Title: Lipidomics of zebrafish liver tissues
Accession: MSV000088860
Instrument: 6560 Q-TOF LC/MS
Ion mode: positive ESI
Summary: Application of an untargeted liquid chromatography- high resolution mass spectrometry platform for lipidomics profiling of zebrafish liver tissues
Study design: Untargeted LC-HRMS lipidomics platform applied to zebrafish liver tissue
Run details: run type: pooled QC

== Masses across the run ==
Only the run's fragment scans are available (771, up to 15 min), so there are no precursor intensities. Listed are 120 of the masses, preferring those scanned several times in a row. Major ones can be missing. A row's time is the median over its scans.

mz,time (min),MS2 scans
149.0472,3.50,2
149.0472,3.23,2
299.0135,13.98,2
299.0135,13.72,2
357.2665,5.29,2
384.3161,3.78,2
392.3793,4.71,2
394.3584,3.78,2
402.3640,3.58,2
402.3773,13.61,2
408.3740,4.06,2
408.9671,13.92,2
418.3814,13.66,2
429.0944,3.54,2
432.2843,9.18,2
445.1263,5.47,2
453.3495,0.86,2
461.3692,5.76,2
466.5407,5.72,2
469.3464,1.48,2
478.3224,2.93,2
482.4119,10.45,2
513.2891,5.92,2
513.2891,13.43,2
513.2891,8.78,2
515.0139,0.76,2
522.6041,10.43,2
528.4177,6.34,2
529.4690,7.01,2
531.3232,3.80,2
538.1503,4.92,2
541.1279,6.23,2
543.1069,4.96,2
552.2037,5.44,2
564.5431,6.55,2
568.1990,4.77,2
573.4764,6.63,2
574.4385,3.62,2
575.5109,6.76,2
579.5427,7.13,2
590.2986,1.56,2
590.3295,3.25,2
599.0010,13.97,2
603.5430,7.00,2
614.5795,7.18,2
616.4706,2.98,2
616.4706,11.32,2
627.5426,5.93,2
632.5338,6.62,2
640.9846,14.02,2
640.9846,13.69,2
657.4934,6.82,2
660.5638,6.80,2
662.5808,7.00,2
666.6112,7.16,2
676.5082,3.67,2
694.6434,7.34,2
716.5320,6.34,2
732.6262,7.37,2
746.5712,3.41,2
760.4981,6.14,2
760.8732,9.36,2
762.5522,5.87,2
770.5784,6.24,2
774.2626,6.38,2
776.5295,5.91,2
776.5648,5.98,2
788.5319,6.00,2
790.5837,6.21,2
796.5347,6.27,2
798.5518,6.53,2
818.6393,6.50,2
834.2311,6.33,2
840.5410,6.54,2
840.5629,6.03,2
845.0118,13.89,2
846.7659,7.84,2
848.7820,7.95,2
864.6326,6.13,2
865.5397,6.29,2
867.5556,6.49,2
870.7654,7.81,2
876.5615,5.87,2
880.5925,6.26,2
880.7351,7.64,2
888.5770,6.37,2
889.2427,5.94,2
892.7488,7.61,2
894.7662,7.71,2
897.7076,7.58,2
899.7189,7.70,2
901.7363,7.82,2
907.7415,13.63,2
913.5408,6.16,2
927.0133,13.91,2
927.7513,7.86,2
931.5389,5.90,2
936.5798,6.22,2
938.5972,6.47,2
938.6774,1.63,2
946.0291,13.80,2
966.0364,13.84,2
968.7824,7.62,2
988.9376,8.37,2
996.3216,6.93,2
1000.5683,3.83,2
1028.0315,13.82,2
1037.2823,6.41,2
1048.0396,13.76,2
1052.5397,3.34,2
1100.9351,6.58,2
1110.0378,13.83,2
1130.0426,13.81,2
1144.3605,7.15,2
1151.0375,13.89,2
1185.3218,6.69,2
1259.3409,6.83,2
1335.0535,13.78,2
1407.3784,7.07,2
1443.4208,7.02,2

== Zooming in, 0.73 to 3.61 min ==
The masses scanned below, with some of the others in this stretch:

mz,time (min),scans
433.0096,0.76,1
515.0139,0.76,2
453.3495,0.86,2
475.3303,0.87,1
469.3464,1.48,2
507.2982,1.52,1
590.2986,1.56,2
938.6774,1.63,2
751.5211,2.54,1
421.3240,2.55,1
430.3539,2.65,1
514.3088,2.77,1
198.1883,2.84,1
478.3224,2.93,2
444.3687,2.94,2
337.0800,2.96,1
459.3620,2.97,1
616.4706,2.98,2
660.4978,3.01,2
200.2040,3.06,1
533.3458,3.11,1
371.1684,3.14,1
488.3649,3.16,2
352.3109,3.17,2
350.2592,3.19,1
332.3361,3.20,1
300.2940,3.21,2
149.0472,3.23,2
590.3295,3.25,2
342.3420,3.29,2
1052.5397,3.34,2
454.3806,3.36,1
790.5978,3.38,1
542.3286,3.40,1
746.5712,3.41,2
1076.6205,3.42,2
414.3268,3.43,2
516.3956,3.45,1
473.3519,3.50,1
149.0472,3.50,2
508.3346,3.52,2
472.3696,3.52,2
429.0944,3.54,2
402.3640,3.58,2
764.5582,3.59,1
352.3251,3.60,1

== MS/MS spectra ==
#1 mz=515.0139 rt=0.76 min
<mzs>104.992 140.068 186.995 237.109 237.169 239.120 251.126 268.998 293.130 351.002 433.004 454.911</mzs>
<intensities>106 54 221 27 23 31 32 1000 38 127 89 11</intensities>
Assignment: Likely salt cluster ion: C12H18O12Na7+. (p = 0.92)

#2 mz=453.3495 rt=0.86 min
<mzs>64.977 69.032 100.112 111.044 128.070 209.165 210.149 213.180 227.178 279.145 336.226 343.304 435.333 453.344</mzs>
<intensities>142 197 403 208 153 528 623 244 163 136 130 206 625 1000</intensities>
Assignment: Composition C24H45N4O4+; not identified further. (p = 1.00). Class: Lactams.
Peak formulas, by exact mass: 453.344: C24H45N4O4+ precursor; 435.333: C24H43N4O3+ (H2O lost); 336.226: C18H30N3O3+ (C6H15NO lost); 279.145: C15H21NO4+•; 227.178: C17H23+; 210.149: C12H20NO2+; 209.165: C12H21N2O+; 128.070: C6H10NO2+; 111.044: C6H7O2+; 100.112: C6H14N+

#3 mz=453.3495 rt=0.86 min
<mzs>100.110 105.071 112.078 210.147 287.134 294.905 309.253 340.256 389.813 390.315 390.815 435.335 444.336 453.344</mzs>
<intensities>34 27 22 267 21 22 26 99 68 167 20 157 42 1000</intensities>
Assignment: Tentatively O=C1CCCCC(=O)NCCCCCCNC(=O)CCCCC(=O)NCCCCCCN1 (C24H44N4O4, [M+H]+). (p = 0.62). Class: Lactams. A better scan would help confirm this.
Candidates for C24H44N4O4 [M+H]+, with the chance of each: O=C1CCCCC(=O)NCCCCCCNC(=O)CCCCC(=O)NCCCCCCN1, p=0.62; not listed, p=0.38
Peak formulas, by exact mass: 453.344: C24H45N4O4+ precursor; 435.335: C24H43N4O3+ (H2O lost); 309.253: C18H33N2O2+ (C6H12N2O2 lost); 105.071: C8H9+

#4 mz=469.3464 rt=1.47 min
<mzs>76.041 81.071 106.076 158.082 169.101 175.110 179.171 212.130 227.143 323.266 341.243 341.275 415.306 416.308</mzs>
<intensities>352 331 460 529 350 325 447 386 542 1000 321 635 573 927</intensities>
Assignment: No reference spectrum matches. No confident formula. By mass alone: 169.101 C13H13+, 158.082 C7H12NO3+.

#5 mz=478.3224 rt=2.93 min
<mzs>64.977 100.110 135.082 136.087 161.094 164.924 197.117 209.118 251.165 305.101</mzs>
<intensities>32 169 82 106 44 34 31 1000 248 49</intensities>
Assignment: Tentatively CC(C)OCC(O)COc1ccc(C(C)(C)c2ccc(OCC(O)COC(C)C)cc2)cc1 (C27H40O6, [M+NH4]+). (p = 0.53). Class: Benzene and substituted derivatives. A better scan would help confirm this.
Candidates for C27H40O6 [M+NH4]+, with the chance of each: CC(C)OCC(O)COc1ccc(C(C)(C)c2ccc(OCC(O)COC(C)C)cc2)cc1, p=0.53; not listed, p=0.47
Peak formulas, by exact mass: 251.165: C15H23O3+; 209.118: C12H17O3+

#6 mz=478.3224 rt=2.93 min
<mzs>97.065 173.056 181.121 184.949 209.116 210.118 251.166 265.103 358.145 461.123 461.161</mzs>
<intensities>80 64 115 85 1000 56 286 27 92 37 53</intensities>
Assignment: Composition C27H44NO6+; not identified further. A better scan would help confirm this. (p = 0.92).
Peak formulas, by exact mass: 251.166: C18H21N+•; 209.116: C12H17O3+; 181.121: C11H17O2+; 97.065: C6H9O+

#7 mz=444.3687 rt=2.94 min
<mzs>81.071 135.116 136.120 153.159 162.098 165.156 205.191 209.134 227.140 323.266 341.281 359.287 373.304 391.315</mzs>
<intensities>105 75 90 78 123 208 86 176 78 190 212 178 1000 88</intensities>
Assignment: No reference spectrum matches. No confident formula. By mass alone: 135.116 C10H15+.

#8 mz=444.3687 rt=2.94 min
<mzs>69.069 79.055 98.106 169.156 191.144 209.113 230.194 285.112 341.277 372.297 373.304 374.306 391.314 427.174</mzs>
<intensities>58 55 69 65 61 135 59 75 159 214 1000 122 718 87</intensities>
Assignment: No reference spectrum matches. No confident formula. By mass alone: 79.055 C6H7+, 69.069 C5H9+.

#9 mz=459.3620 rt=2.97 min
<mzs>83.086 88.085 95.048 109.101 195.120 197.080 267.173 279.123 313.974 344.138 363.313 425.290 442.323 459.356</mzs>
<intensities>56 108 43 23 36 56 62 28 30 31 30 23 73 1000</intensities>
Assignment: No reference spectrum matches. No confident formula. By mass alone: 109.101 C8H13+, 83.086 C6H11+.

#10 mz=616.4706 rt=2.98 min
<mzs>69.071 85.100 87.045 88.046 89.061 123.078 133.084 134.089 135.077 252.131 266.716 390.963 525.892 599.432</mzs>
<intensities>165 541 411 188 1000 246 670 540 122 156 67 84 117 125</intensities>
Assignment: Ion C30H66NO11+, likely [M+NH4]+ of C30H62O11; structure open. Some main peaks are unassigned, so the spectrum may be mixed.

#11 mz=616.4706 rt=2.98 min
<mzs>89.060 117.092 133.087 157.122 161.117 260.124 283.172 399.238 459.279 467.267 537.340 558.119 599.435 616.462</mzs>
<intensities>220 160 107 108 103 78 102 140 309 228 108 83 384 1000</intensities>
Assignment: Ion formula probably C30H66NO11+. A better scan would help confirm this. (p = 0.70).
Candidates for C30H62O11 [M+NH4]+, with the chance of each: CCCCCCCCCCOCCOCCOCCOCCOCCOCCOCCOCCOCCOCCO, p=0.18; not listed, p=0.82
Peak formulas, by exact mass: 616.462: C30H66NO11+ precursor; 599.435: C30H63O11+ (NH3 lost); 459.279: C20H43O11+ (C10H23N lost); 161.117: C8H17O3+; 157.122: C9H17O2+; 117.092: C6H13O2+; 89.060: C4H9O2+

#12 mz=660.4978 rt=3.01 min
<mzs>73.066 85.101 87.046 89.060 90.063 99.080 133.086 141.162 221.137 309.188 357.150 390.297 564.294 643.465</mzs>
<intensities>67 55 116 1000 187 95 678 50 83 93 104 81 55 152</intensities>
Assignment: [M+NH4]+ of C32H66O12; a weak lead is CCCCCCCCCCOCCOCCOCCOCCOCCOCCOCCOCCOCCOCCOCCO or something close to it. (p = 0.51).
Candidates for C32H66O12 [M+NH4]+, with the chance of each: CCCCCCCCCCOCCOCCOCCOCCOCCOCCOCCOCCOCCOCCOCCO, p=0.25; not listed, p=0.75
Peak formulas, by exact mass: 643.465: C32H67O12+ (NH3 lost); 309.188: C14H29O7+; 221.137: C10H21O5+; 133.086: C6H13O3+; 99.080: C6H11O+; 89.060: C4H9O2+; 85.101: C6H13+; 73.066: C4H9O+

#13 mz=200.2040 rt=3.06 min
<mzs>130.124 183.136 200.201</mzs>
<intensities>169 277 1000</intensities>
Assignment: Ion formula probably C12H26NO+. A better scan would help confirm this.

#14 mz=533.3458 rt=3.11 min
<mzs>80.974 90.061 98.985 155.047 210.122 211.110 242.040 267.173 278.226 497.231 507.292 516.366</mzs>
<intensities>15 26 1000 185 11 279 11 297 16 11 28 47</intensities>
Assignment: Composition C24H55O8P2+; not identified further. (p = 0.93).
Peak formulas, by exact mass: 155.047: C4H12O4P+; 98.985: H4O4P+

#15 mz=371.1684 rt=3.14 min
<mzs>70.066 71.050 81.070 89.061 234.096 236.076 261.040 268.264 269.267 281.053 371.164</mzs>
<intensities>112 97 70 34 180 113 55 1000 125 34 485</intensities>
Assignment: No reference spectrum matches. No confident formula. By mass alone: 81.070 C6H9+, 71.050 C4H7O+, 70.066 C4H8N+.

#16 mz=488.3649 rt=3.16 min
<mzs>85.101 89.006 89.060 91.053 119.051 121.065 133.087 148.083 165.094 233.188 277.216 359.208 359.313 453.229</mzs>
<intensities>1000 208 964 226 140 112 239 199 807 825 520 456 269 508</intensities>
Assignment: Likely CC(C)(C)CC(C)(C)c1ccc(OCCOCCOCCOCCOCCOCCO)cc1 (C26H46O7, [M+NH4]+). (p = 0.71). Class: Benzene and substituted derivatives. A better scan would help confirm this.
Candidates for C26H46O7 [M+NH4]+, with the chance of each: CC(C)(C)CC(C)(C)c1ccc(OCCOCCOCCOCCOCCOCCO)cc1, p=0.71; not listed, p=0.29
Peak formulas, by exact mass: 359.313: C21H43O4+ (C5H7NO3 lost); 359.208: C18H31O7+ from *c1ccc(OCCOCCOCCOCCOCCOCCO)cc1; 121.065: C8H9O+; 91.053: C7H7+; 85.101: C6H13+

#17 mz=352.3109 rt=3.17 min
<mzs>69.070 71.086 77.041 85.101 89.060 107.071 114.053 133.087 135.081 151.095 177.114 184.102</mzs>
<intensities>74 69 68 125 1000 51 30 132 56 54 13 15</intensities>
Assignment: [M+NH4]+ of C18H38O5; a weak lead is 2-[2-[2-(2-decoxyethoxy)ethoxy]ethoxy]ethanol, CCCCCCCCCCOCCOCCOCCOCCO or something close to it. (p = 0.52).
Candidates for C18H38O5 [M+NH4]+, with the chance of each: 2-[2-[2-(2-decoxyethoxy)ethoxy]ethoxy]ethanol, CCCCCCCCCCOCCOCCOCCOCCO, p=0.34; 2-[2-[2-[2-(8-methylnonoxy)ethoxy]ethoxy]ethoxy]ethanol, CC(C)CCCCCCCOCCOCCOCCOCCO, p=0.08; not listed, p=0.58
Peak formulas, by exact mass: 135.081: C9H11O+; 107.071: C4H11O3+; 85.101: C6H13+; 71.086: C5H11+; 69.070: C5H9+

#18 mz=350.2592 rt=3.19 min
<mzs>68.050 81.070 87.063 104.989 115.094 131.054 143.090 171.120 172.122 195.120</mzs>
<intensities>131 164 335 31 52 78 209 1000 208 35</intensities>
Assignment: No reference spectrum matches. No confident formula. By mass alone: 81.070 C6H9+, 68.050 C4H6N+.

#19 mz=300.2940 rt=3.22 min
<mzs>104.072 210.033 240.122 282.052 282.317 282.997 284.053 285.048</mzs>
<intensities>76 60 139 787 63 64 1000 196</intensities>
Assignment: Composition C18H38NO2+; not identified further. A better scan would help confirm this. Some main peaks are unassigned, so the spectrum may be mixed.

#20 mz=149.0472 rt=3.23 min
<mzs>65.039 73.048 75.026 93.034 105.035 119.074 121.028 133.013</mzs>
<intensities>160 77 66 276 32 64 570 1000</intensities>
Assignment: Ion formula probably C6H5N4O+. A better scan would help confirm this.

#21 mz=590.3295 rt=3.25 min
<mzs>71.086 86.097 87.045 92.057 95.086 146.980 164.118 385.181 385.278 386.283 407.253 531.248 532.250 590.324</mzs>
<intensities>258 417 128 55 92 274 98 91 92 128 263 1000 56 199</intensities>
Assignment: A weak lead: LPC 22:6, C30H50NO7P, [M+Na]+. (p = 0.63).
Peak formulas, by exact mass: 590.324: C30H50NNaO7P+ precursor; 531.248: C27H41NaO7P+ (C3H9N lost); 95.086: C7H11+; 87.045: C4H7O2+; 86.097: C5H12N+; 71.086: C5H11+

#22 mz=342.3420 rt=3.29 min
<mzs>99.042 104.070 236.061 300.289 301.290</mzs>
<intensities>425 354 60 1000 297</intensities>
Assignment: Composition C21H44NO2+; not identified further. A better scan would help confirm this. (p = 0.92).
Peak formulas, by exact mass: 300.289: C18H38NO2+ (C3H6 lost); 104.070: C4H10NO2+

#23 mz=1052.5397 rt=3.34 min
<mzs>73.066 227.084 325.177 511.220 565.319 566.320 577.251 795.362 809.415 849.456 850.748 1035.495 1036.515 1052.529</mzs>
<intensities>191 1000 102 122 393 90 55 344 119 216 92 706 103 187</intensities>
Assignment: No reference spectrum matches. No confident formula. Precursor loses C8H13NO5 to 849.456. By mass alone: 73.066 C4H9O+.

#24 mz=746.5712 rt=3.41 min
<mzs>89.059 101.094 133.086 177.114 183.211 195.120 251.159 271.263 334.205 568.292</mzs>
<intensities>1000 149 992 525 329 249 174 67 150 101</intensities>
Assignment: Ion formula probably C37H80NO13+. (p = 0.86).
Peak formulas, by exact mass: 271.263: C17H35O2+; 183.211: C13H27+; 177.114: C11H15NO+•; 133.086: C6H13O3+; 89.059: C4H9O2+

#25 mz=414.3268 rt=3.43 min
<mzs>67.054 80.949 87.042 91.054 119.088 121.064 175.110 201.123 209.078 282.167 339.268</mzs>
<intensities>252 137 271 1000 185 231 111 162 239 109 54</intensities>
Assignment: Ion formula probably C23H44NO5+. A better scan would help confirm this. (p = 0.66).
Peak formulas, by exact mass: 175.110: C12H15O+; 121.064: C8H9O+; 91.054: C7H7+; 67.054: C5H7+

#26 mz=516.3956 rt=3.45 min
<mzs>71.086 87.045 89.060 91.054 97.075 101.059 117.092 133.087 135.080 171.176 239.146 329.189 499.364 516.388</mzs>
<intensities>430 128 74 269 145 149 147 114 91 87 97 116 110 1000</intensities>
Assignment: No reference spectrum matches. No confident formula. Precursor loses NH3 to 499.364. By mass alone: 117.092 C6H13O2+, 97.075 C5H9N2+, 91.054 C7H7+, 89.060 C4H9O2+, 71.086 C5H11+. Commonly read as 91.054 (benzyl or tropylium), 89.060 (polyethylene glycol unit), though other structures fit.

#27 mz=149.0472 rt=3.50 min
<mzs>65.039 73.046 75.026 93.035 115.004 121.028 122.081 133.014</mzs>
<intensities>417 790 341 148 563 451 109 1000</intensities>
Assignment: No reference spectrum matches. No confident formula.

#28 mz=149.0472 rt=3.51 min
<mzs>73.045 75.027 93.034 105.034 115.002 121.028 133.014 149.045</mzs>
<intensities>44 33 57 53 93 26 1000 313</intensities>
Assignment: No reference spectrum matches. Formula candidates: C6H5N4O+, score 0.71. If right, neutral C6H4N4O, [M+H]+. By mass alone: 93.034 C6H5O+.

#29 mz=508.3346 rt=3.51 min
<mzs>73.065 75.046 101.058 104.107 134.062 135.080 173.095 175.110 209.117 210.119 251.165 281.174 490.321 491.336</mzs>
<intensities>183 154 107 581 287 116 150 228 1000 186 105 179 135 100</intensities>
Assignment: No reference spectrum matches. No confident formula. Precursor loses H2O to 490.321. By mass alone: 104.107 C5H14NO+, 73.065 C4H9O+. Commonly read as 104.107 (choline), though other structures fit.

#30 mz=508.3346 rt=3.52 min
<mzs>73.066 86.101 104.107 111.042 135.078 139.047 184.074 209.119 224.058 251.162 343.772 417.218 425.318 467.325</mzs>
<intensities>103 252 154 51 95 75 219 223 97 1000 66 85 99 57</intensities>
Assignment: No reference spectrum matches. No confident formula. By mass alone: 104.107 C5H14NO+, 73.066 C4H9O+. Commonly read as 104.107 (choline), though other structures fit.

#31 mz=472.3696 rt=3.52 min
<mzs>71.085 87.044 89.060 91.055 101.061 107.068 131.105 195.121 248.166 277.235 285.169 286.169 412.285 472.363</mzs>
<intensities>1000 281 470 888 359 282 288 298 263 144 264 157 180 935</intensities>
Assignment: Ion formula probably C26H50NO6+. A better scan would help confirm this. (p = 0.64).
Peak formulas, by exact mass: 472.363: C26H50NO6+ precursor; 285.169: C15H25O5+ (C11H25NO lost); 195.121: C8H19O5+; 91.055: C7H7+; 87.044: C4H7O2+; 71.085: C5H11+

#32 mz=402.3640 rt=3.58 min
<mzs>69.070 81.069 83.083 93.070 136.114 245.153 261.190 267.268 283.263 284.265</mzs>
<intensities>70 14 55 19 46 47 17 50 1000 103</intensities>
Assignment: [M]+ of C23H48NO4; a weak lead is 2-hexadecanoyloxyethyl-bis(2-hydroxyethyl)-methylazanium, CCCCCCCCCCCCCCCC(=O)OCC[N+](C)(CCO)CCO or something close to it. (p = 0.68).
Peak formulas, by exact mass: 283.263: C18H35O2+ (C5H13NO2 lost); 267.268: C18H35O+ (C5H13NO3 lost); 69.070: C5H9+

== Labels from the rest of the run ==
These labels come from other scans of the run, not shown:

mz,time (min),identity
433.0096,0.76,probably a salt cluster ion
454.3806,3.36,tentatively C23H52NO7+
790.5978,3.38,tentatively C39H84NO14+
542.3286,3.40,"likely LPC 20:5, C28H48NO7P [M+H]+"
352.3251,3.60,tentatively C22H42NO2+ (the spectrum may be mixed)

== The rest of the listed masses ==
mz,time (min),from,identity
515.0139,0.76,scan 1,probably a salt cluster ion
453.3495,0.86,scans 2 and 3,"tentatively O=C1CCCCC(=O)NCCCCCCNC(=O)CCCCC(=O)NCCCCCCN1, C24H44N4O4 [M+H]+, usually a lab contaminant"
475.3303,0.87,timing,"probably [M+Na]+ of the molecule that gives 453.3495 (tentatively O=C1CCCCC(=O)NCCCCCCNC(=O)CCCCC(=O)NCCCCCCN1), usually a lab contaminant"
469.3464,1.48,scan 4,no label
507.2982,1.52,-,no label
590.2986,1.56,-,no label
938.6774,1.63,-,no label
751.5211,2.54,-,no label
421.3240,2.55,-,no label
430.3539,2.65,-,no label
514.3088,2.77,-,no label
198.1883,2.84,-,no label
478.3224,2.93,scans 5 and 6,"tentatively CC(C)OCC(O)COc1ccc(C(C)(C)c2ccc(OCC(O)COC(C)C)cc2)cc1, C27H40O6 [M+NH4]+, usually a lab contaminant"
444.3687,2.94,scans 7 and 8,no label
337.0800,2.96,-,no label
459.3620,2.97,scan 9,no label
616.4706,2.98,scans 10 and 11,probably C30H62O11 [M+NH4]+ (the spectrum may be mixed)
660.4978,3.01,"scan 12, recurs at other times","tentatively CCCCCCCCCCOCCOCCOCCOCCOCCOCCOCCOCCOCCOCCOCCO or an isomer, C32H66O12 [M+NH4]+, usually a lab contaminant (perhaps background, or a peak's tail)"
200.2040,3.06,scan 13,tentatively C12H26NO+
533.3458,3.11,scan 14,C24H55O8P2+
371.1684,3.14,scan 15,no label
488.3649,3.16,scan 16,"likely CC(C)(C)CC(C)(C)c1ccc(OCCOCCOCCOCCOCCOCCO)cc1, C26H46O7 [M+NH4]+, usually a lab contaminant"
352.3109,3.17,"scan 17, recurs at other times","tentatively 2-[2-[2-(2-decoxyethoxy)ethoxy]ethoxy]ethanol or an isomer, C18H38O5 [M+NH4]+, usually a lab contaminant (perhaps background, or a peak's tail)"
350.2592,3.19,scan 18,no label
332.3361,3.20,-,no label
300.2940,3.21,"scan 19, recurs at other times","probably C18H38NO2+ (the spectrum may be mixed) (perhaps background, or a peak's tail)"
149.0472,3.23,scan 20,tentatively C6H5N4O+
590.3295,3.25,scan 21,"tentatively LPC 22:6, C30H50NO7P [M+Na]+"
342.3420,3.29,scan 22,probably C21H44NO2+
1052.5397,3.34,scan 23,no label
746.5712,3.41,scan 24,tentatively C37H80NO13+
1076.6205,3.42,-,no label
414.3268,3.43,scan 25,tentatively C23H44NO5+
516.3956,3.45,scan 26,no label
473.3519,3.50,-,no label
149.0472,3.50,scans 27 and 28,no label
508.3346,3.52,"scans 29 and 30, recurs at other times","no label (perhaps background, or a peak's tail)"
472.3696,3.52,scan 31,tentatively C26H50NO6+
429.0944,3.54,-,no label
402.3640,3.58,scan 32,"tentatively 2-hexadecanoyloxyethyl-bis(2-hydroxyethyl)-methylazanium or an isomer, C23H48NO4 [M]+, usually a lab contaminant"
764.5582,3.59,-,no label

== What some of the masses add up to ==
- At 0.86 min, 2 masses probably come from one molecule, tentatively O=C1CCCCC(=O)NCCCCCCNC(=O)CCCCC(=O)NCCCCCCN1 (C24H44N4O4), usually a lab contaminant: 453.3495 [M+H]+ and 475.3303 [M+Na]+.